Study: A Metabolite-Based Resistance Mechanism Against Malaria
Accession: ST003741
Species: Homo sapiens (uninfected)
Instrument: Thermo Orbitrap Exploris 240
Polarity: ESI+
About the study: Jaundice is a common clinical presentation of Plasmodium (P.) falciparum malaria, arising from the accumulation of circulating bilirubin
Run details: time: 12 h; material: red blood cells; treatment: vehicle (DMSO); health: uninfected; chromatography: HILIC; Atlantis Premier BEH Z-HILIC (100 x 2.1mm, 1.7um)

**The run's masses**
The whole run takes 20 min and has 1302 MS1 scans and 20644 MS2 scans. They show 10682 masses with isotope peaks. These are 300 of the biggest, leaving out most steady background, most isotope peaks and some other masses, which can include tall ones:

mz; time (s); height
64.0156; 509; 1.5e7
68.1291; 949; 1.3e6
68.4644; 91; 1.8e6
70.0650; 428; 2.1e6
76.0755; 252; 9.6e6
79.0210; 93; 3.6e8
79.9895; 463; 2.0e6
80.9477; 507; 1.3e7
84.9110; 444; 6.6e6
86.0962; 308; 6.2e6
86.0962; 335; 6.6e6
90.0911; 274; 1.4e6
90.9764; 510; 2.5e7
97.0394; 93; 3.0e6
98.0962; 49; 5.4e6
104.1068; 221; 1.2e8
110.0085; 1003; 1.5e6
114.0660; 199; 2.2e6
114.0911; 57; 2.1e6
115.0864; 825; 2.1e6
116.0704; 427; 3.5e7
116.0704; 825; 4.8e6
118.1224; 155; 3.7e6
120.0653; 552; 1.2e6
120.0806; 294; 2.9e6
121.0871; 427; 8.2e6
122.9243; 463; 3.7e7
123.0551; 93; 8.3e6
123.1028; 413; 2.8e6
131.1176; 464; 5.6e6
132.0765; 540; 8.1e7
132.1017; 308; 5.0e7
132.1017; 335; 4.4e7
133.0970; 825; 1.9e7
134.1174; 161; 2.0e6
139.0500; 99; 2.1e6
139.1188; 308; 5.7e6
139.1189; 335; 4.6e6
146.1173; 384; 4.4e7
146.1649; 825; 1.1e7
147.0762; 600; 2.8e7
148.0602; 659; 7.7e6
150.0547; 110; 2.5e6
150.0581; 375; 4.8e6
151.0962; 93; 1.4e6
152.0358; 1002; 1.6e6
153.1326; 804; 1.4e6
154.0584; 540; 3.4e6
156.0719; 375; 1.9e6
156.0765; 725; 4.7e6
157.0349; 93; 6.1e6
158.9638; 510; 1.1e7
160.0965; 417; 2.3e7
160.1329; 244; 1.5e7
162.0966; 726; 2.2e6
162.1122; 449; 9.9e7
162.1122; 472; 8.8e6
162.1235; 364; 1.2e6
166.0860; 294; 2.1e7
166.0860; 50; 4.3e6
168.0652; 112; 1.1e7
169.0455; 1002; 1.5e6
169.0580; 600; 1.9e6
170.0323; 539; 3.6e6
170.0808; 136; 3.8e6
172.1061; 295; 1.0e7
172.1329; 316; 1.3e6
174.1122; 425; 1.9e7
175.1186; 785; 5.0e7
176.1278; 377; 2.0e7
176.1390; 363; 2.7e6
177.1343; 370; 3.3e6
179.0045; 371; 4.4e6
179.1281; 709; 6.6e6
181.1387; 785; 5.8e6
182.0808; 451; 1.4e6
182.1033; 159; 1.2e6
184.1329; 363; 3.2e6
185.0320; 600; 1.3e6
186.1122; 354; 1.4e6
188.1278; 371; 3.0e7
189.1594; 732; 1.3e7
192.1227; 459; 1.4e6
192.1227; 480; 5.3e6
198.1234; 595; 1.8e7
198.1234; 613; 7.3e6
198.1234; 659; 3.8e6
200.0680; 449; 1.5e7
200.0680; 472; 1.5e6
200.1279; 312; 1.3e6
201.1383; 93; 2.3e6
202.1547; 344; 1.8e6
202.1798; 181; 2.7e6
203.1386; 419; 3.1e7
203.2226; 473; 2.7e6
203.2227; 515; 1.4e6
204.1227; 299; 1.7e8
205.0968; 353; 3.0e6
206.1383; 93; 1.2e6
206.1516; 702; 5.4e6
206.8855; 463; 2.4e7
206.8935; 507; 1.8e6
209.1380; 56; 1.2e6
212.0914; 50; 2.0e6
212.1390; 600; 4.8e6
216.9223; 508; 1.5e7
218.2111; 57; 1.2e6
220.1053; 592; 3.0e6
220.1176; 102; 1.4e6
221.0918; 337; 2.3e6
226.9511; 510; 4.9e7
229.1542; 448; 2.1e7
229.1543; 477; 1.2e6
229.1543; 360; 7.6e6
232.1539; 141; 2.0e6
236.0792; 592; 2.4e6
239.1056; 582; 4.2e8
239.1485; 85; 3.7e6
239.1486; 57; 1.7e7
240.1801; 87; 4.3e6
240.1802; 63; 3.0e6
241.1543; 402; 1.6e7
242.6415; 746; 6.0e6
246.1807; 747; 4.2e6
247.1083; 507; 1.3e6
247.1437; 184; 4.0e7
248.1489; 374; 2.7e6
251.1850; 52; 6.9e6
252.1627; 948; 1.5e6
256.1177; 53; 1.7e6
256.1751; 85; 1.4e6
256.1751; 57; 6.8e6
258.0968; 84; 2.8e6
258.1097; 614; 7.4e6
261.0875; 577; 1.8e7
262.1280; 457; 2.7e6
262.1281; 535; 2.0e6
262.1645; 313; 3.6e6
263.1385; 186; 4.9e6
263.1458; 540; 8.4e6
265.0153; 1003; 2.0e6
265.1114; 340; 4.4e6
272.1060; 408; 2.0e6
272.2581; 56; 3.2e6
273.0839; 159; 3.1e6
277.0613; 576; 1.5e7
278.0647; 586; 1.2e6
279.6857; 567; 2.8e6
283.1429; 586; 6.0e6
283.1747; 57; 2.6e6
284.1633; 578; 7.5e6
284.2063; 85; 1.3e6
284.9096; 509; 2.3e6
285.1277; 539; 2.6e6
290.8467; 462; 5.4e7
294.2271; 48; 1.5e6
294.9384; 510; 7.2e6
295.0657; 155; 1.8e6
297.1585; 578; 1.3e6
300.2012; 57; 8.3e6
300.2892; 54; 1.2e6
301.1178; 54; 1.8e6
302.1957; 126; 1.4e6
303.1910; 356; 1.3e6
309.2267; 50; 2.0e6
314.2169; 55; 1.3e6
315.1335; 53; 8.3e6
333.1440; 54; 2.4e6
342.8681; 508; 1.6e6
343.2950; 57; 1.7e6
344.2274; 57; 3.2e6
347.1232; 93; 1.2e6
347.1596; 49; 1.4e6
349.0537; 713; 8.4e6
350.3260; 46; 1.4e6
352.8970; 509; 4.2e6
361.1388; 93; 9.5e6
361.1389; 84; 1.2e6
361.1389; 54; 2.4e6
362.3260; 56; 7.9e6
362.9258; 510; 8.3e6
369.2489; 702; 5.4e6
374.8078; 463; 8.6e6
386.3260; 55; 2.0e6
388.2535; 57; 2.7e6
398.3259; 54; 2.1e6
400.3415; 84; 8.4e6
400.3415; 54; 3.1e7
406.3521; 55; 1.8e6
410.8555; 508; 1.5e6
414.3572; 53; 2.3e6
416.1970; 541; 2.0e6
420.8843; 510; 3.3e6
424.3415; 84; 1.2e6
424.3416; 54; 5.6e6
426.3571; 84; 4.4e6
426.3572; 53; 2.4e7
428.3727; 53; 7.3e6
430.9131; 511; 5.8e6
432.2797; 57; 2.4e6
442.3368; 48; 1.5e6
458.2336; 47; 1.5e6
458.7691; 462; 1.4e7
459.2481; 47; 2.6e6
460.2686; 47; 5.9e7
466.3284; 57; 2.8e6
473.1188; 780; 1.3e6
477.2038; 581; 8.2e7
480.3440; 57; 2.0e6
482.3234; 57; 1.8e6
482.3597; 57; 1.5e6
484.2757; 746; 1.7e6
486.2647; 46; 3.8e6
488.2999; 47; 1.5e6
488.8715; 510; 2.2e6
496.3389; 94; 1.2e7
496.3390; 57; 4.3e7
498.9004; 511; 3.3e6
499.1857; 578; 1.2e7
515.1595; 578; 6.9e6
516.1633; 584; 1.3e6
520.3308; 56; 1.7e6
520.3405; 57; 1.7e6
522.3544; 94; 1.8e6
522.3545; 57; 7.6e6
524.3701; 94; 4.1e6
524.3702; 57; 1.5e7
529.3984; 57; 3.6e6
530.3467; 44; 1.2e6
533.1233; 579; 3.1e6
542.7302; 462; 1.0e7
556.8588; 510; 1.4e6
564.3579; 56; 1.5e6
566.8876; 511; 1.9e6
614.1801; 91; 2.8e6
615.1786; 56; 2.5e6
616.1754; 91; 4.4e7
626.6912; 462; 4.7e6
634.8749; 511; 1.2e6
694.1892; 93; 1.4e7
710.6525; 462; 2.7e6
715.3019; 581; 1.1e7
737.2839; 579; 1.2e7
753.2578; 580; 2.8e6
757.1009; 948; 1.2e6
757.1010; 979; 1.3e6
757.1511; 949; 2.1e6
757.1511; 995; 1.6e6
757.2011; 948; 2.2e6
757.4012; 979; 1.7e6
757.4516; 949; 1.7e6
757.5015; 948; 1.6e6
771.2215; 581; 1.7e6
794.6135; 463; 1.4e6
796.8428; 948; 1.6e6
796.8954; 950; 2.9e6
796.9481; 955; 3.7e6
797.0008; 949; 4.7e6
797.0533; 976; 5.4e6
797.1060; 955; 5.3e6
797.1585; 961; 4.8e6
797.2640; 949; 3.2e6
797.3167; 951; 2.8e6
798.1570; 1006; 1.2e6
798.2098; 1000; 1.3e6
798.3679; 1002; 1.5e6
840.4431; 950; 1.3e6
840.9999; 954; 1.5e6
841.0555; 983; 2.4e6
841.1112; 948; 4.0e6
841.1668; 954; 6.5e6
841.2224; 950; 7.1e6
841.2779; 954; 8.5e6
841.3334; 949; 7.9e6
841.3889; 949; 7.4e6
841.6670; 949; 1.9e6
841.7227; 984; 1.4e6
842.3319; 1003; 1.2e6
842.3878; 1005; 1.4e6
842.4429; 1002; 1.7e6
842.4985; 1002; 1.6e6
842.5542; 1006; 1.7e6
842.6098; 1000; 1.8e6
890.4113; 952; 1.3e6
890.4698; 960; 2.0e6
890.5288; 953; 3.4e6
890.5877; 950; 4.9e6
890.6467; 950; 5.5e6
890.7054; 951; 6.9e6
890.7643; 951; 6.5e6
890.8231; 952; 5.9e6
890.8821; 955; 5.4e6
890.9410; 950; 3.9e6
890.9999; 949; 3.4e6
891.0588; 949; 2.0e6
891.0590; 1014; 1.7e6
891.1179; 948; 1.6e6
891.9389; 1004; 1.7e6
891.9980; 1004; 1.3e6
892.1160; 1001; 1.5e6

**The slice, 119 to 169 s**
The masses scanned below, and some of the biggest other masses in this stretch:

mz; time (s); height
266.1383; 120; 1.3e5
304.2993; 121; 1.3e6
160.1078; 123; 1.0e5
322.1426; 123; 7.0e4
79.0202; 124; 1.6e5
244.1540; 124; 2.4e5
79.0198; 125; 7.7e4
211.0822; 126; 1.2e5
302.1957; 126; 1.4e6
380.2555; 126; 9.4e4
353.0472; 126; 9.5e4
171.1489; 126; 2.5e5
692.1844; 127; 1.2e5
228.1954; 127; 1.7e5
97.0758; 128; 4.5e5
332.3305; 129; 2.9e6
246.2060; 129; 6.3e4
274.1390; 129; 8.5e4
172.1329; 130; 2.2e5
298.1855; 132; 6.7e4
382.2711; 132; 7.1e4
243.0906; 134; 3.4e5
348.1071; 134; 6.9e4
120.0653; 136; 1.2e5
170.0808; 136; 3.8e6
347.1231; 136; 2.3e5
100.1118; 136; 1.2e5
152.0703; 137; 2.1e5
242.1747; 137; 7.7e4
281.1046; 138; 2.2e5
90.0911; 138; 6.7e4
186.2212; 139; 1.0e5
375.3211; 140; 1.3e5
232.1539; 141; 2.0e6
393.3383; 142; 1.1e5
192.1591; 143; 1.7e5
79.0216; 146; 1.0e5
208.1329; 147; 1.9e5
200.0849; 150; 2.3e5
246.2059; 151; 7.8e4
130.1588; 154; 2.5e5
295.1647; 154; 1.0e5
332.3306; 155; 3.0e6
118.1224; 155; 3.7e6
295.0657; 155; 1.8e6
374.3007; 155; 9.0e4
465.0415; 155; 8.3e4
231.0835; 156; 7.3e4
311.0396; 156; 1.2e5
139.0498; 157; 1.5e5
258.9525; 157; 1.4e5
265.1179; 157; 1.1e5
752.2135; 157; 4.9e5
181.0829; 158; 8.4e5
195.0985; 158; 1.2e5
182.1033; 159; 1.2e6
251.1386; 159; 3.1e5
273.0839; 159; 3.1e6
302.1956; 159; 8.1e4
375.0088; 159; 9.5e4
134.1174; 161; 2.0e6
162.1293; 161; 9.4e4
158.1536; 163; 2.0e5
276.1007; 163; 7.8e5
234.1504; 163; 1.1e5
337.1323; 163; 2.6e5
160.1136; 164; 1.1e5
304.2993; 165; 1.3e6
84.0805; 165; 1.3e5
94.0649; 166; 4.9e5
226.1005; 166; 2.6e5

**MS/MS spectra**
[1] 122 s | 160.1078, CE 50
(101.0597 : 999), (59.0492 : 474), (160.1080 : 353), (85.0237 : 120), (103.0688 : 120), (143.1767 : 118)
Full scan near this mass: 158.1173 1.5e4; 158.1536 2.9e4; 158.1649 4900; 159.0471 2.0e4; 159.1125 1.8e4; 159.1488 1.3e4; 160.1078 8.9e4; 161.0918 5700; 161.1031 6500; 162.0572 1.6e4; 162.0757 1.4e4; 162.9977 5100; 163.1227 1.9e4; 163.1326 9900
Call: Likely formula C6H13N3O2 ([M+H]+, ion C6H14N3O2+). (p = 0.92).
Ranked candidates for C6H13N3O2 [M+H]+: 0.42 Guanidinobutyric acid methyl ester, COC(=O)CCCNC(=N)N; 0.12 delta-guanidinovaleric acid, N=C(N)NCCCCC(=O)O; 0.03 3-(diaminomethylideneamino)propyl acetate, CC(=O)OCCCNC(=N)N (in silico); 0.43 other

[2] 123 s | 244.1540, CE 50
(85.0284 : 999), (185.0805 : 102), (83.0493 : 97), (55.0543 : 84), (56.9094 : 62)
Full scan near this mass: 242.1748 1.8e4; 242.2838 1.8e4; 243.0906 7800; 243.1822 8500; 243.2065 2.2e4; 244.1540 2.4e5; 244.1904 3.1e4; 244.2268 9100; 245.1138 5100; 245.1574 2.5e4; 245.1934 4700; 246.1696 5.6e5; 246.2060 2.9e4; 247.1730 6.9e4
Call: Ion formula C12H22NO4+; adduct and structure open. (p = 1.00) Likely class: Fatty Acyls.

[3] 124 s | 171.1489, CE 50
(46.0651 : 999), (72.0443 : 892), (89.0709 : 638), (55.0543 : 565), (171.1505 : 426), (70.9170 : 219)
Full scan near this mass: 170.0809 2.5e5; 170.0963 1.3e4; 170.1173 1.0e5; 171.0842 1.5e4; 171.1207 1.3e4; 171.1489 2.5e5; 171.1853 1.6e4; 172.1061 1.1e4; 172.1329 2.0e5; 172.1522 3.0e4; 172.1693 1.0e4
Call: Likely formula C9H18N2O ([M+H]+, ion C9H19N2O+). (p = 0.99). Likely class: Organic carbonic acids and derivatives.
Ranked candidates for C9H18N2O [M+H]+: 0.19 3-Cyclohexyl-1,1-dimethylurea, CN(C)C(=O)NC1CCCCC1; 0.81 other

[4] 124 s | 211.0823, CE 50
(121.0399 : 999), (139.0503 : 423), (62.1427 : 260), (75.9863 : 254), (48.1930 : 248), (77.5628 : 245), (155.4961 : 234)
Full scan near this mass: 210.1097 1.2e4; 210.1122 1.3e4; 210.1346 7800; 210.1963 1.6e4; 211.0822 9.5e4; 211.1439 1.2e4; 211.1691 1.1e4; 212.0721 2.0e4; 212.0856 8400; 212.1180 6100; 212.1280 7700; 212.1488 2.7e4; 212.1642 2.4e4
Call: Ion formula C8H11N4O3+; adduct and structure open. (p = 0.96)

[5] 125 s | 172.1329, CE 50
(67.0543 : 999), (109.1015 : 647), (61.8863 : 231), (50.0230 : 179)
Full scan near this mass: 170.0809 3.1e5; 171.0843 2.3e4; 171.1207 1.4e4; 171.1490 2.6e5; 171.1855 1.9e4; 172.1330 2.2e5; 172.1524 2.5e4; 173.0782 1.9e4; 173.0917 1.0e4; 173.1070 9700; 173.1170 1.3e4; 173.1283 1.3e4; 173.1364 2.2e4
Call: Likely formula C9H17NO2 ([M+H]+, ion C9H18NO2+). (p = 0.91).
Ranked candidates for C9H17NO2 [M+H]+: 0.15 1-Amino-4-ethylcyclohexanecarboxylic acid, CCC1CCC(N)(C(=O)O)CC1; 0.85 other

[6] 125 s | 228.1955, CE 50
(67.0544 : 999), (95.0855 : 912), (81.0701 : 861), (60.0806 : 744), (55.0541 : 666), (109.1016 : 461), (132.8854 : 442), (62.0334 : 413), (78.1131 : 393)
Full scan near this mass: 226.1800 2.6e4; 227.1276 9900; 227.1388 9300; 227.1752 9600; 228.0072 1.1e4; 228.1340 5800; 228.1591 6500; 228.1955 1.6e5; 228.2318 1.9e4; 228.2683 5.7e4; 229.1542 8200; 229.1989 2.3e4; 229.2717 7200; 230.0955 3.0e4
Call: Ion formula C13H26NO2+; adduct and structure open. (p = 1.00)

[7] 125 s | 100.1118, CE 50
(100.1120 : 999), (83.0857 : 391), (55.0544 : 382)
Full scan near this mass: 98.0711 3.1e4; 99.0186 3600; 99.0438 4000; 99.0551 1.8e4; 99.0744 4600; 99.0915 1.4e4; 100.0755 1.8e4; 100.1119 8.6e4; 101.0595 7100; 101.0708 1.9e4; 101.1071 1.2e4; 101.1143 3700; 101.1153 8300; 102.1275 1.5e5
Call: Ion formula C6H14N+; adduct and structure open. (p = 1.00)

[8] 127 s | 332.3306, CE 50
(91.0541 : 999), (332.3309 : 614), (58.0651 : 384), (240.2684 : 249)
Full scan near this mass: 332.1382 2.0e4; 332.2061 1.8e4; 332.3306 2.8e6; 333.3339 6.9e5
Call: [M]+ of C23H42N: Benzyl-dimethyl-tetradecylammonium, CCCCCCCCCCCCCC[N+](C)(C)Cc1ccccc1, or an isomer much like it. (p = 0.97) Likely class: Benzene and substituted derivatives.

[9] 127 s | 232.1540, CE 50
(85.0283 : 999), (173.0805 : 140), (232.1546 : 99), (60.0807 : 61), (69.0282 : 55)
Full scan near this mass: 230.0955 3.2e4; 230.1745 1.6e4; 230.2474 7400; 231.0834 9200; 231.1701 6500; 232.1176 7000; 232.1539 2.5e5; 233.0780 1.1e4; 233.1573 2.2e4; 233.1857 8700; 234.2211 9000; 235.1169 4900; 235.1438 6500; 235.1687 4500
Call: Ion formula C11H22NO4+; adduct and structure open. (p = 1.00) Likely class: Fatty Acyls.

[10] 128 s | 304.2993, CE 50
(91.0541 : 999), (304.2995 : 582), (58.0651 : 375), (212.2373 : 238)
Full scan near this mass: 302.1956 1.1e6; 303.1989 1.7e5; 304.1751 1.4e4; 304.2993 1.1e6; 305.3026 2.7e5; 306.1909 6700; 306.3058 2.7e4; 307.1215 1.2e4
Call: Ion formula C21H38N+; adduct and structure open. (p = 1.00) Likely class: Benzene and substituted derivatives.

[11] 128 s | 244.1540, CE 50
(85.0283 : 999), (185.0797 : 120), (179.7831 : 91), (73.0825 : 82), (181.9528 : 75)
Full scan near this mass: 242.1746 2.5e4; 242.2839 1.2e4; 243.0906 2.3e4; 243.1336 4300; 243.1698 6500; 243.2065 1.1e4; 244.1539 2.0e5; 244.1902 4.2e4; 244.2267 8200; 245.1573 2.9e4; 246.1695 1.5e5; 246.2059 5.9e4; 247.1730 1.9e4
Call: Ion formula C12H22NO4+; adduct and structure open. (p = 0.99)

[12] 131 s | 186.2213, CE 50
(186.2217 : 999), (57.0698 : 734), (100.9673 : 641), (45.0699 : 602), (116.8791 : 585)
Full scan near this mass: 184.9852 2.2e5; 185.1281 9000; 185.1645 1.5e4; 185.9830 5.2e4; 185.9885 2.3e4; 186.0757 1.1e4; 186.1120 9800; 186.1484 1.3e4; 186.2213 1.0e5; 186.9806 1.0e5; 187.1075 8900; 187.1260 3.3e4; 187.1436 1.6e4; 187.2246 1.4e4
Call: Ion formula C12H28N+; adduct and structure open. (p = 0.98) Likely class: Organonitrogen compounds.

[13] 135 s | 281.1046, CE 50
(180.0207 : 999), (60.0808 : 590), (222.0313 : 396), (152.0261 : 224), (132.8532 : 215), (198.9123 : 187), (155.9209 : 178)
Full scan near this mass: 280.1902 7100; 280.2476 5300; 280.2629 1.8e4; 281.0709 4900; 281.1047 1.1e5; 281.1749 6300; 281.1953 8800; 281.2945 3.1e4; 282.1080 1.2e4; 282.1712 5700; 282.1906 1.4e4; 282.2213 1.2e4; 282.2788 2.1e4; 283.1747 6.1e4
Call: Ion formula C14H18ClN2O2+; adduct and structure open. (p = 1.00)

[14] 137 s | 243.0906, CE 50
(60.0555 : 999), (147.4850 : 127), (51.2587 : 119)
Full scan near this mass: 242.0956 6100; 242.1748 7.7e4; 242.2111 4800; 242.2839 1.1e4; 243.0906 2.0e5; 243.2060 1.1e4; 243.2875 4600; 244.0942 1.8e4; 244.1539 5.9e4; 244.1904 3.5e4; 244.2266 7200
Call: Best ion formula, uncertain: C17H11N2+. May be an in-source fragment. Some main peaks are unassigned, so the spectrum may be mixed.

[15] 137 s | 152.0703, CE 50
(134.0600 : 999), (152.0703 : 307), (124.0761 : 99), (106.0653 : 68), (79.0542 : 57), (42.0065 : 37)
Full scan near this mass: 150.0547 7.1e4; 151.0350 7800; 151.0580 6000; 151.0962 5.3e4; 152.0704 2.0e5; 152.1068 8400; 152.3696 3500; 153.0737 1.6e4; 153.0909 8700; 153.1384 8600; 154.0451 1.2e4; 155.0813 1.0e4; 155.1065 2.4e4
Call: Ion formula C8H10NO2+; adduct and structure open. (p = 1.00)

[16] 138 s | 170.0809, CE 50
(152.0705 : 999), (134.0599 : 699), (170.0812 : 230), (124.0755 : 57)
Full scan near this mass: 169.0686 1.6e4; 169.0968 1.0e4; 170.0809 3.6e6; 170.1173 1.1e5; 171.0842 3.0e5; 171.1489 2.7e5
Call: pyridoxine, C8H11NO3, [M+H]+, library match (level 2). SMILES OCc1cnc(C)c(O)c1CO Regioisomers cannot be ruled out by MS2. (Organoheterocyclic compounds / Pyridines and derivatives)

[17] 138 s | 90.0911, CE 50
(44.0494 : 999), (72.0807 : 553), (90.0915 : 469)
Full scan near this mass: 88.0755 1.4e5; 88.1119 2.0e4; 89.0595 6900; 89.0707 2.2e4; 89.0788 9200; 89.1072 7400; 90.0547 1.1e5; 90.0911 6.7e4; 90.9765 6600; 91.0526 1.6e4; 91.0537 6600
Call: Likely formula C4H11NO ([M+H]+, ion C4H12NO+). (p = 0.99). Likely class: Organonitrogen compounds.
Ranked candidates for C4H11NO [M+H]+: 0.27 2-(ethylamino)ethanol, CCNCCO; 0.25 Dimethylethanolamine, CN(C)CCO; 0.05 3-(methylamino)propan-1-ol, CNCCCO; 0.43 other

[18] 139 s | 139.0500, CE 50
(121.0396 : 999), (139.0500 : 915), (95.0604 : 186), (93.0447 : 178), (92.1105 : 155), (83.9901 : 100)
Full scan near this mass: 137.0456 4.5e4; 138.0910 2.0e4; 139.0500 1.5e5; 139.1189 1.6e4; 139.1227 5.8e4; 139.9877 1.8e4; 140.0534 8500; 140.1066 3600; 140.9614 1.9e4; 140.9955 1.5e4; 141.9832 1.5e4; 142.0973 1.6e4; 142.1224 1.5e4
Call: Likely formula C6H6N2O2 ([M+H]+, ion C6H7N2O2+). (p = 0.89).
Ranked candidates for C6H6N2O2 [M+H]+: 0.37 Urocanic acid, O=C(O)C=Cc1cnc[nH]1; 0.04 2-aminonicotinic acid, Nc1ncccc1C(=O)O; 0.59 other

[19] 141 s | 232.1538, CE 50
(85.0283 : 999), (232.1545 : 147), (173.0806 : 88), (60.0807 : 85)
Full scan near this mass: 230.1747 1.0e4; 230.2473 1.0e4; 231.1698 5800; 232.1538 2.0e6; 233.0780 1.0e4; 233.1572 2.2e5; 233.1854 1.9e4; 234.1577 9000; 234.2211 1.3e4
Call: Level 3: CAR 4:0 | C11H21NO4 | [M+H]+. The spectrum gives chain length, not branching or attachment site.

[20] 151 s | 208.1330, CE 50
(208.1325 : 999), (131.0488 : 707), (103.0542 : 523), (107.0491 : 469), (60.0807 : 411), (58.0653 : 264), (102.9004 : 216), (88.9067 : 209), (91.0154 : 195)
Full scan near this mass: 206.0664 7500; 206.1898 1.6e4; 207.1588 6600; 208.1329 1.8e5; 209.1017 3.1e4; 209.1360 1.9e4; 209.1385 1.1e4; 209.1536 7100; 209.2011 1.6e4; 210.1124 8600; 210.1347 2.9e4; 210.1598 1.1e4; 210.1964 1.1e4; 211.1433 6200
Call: Ion formula C12H18NO2+; adduct and structure open. (p = 1.00)

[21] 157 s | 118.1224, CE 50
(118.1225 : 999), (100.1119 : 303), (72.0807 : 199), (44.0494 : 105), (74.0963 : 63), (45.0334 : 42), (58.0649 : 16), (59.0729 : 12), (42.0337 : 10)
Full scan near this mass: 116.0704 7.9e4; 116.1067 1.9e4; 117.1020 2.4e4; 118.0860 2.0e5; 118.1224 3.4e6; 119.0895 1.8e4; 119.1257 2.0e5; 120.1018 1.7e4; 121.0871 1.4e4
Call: [M+H]+ of N,N-Diethylethanolamine (C6H15NO); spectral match. CCN(CC)CCO

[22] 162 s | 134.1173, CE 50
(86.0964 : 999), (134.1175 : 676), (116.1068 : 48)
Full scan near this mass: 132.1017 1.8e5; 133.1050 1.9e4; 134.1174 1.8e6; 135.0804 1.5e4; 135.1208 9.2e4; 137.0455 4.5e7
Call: Ion formula C6H16NO2+; adduct and structure open. (p = 1.00) Likely class: Organonitrogen compounds.

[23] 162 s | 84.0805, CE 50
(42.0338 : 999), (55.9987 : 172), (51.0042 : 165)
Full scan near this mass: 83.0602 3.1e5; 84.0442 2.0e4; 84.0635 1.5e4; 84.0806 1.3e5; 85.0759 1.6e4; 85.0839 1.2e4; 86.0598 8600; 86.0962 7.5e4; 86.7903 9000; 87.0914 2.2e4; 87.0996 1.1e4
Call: Ion formula C5H10N+; adduct and structure open. (p = 1.00).
Ranked candidates for C5H9N [M+H]+: 0.14 Pentanenitrile, CCCCC#N; 0.86 other

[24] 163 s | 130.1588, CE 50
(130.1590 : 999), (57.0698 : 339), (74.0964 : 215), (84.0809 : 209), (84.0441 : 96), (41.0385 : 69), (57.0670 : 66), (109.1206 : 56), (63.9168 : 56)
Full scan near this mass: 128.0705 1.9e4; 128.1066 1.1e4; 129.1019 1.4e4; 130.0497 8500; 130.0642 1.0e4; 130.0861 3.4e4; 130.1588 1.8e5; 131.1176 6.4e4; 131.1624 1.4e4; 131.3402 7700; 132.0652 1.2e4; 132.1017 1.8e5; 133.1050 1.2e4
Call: Ion formula C8H20N+; adduct and structure open. (p = 1.00) Likely class: Organonitrogen compounds.

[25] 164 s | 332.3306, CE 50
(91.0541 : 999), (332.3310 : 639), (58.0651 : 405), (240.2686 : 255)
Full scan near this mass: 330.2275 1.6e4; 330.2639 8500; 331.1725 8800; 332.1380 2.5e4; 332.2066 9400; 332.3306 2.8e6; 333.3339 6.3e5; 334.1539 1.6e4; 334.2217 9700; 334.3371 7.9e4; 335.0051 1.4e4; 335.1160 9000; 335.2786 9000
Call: [M]+ of C23H42N: Benzyl-dimethyl-tetradecylammonium, CCCCCCCCCCCCCC[N+](C)(C)Cc1ccccc1, or an isomer much like it. (p = 0.97)

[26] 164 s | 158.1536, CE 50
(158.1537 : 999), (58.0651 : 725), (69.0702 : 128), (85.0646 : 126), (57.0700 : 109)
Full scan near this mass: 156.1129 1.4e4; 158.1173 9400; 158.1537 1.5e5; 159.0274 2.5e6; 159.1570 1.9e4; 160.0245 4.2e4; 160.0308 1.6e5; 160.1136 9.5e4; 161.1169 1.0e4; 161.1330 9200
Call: Likely formula C9H19NO ([M+H]+, ion C9H20NO+). (p = 0.91). Likely class: Piperidines.
Ranked candidates for C9H19NO [M+H]+: 0.49 2,2,6,6-Tetramethyl-4-piperidinol, CC1(C)CC(O)CC(C)(C)N1; 0.03 1,2,2,6-tetramethylpiperidin-4-ol, CC1CC(O)CC(C)(C)N1C (in silico); 0.48 other

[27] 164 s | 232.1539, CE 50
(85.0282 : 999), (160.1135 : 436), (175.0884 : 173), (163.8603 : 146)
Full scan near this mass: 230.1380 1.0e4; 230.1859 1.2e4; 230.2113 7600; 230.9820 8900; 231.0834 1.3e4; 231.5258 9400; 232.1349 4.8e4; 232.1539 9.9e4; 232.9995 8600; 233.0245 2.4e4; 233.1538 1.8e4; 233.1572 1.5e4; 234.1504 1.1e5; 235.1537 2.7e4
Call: Ion formula C11H22NO4+; adduct and structure open. (p = 0.99)

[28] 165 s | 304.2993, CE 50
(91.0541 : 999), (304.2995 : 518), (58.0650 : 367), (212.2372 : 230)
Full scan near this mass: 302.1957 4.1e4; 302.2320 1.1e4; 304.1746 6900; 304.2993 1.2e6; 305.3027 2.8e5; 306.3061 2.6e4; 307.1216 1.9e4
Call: [M]+ of C21H38N: Benzododecinium, CCCCCCCCCCCC[N+](C)(C)Cc1ccccc1, or an isomer much like it. (p = 0.97)

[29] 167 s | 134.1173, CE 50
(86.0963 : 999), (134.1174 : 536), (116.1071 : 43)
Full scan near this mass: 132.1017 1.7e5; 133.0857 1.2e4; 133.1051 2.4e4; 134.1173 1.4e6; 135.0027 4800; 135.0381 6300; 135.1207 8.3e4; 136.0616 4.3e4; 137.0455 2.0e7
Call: Ion formula C6H16NO2+; adduct and structure open. (p = 1.00) Likely class: Organonitrogen compounds.

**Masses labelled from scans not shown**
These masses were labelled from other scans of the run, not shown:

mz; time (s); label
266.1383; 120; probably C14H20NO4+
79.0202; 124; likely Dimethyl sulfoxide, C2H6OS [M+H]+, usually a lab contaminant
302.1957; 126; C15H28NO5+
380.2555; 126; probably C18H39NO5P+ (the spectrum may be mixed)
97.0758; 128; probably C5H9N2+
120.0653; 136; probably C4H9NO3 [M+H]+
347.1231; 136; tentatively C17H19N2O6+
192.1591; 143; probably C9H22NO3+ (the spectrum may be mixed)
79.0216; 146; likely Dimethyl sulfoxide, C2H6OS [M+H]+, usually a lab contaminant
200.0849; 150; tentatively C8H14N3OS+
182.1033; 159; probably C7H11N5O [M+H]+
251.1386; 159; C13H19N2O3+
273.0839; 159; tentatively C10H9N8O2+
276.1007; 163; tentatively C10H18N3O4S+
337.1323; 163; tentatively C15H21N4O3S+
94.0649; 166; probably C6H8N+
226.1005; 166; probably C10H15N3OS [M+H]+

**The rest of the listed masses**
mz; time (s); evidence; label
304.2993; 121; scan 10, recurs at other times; C21H38N+ (perhaps background, or a peak's tail)
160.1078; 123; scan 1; probably C6H13N3O2 [M+H]+
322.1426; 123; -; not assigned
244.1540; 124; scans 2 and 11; C12H22NO4+
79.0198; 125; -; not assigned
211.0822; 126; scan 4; C8H11N4O3+
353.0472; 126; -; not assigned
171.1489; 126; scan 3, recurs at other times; probably C9H18N2O [M+H]+ (perhaps background, or a peak's tail)
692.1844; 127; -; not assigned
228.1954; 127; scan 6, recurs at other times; C13H26NO2+ (perhaps background, or a peak's tail)
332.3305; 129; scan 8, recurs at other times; Benzyl-dimethyl-tetradecylammonium or an isomer, C23H42N [M]+, usually a lab contaminant (perhaps background, or a peak's tail)
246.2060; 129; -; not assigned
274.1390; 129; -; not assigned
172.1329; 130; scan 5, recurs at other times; probably C9H17NO2 [M+H]+ (perhaps background, or a peak's tail)
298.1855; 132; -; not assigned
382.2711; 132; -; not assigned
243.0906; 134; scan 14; tentatively C17H11N2+ (the spectrum may be mixed)
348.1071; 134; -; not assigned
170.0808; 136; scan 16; putatively pyridoxine, C8H11NO3 [M+H]+
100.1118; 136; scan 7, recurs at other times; C6H14N+ (perhaps background, or a peak's tail)
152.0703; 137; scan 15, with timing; probably [M+H-H2O]+ of the molecule that gives 170.0808 (putatively pyridoxine)
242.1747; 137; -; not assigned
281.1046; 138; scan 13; C14H18ClN2O2+
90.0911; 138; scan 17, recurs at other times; probably C4H11NO [M+H]+ (perhaps background, or a peak's tail)
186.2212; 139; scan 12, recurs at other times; C12H28N+ (perhaps background, or a peak's tail)
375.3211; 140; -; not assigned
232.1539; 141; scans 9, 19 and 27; CAR 4:0, C11H21NO4 [M+H]+
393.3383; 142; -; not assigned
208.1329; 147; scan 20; C12H18NO2+
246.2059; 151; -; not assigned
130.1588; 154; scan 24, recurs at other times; C8H20N+ (perhaps background, or a peak's tail)
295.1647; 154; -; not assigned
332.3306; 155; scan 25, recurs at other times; Benzyl-dimethyl-tetradecylammonium or an isomer, C23H42N [M]+, usually a lab contaminant (perhaps background, or a peak's tail)
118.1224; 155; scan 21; putatively N,N-Diethylethanolamine, C6H15NO [M+H]+, usually a lab contaminant
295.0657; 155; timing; probably [M+Na]+ of the molecule that gives 273.0839 (tentatively C10H8N8O2)
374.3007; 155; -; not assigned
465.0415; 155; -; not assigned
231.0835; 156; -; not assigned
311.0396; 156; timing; probably [M+K]+ of the molecule that gives 273.0839 (tentatively C10H8N8O2)
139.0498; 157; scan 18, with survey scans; probably an isotope peak of 137.0455, and not the ion that its scan alone suggests
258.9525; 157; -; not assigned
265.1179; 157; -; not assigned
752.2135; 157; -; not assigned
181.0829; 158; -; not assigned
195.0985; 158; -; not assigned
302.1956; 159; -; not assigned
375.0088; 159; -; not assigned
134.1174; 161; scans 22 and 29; C6H16NO2+
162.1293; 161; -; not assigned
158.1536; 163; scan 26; probably C9H19NO [M+H]+
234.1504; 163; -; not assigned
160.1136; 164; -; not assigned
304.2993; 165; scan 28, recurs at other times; Benzododecinium or an isomer, C21H38N [M]+, usually a lab contaminant (perhaps background, or a peak's tail)
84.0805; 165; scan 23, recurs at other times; C5H10N+ (perhaps background, or a peak's tail)

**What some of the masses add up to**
- At 136 s, 2 masses probably come from one molecule, putatively pyridoxine (C8H11NO3): 170.0808 [M+H]+ and 152.0703 [M+H-H2O]+.
- At 159 s, 3 masses probably come from one molecule, C10H8N8O2: 273.0839 [M+H]+, 295.0657 [M+Na]+ and 311.0396 [M+K]+.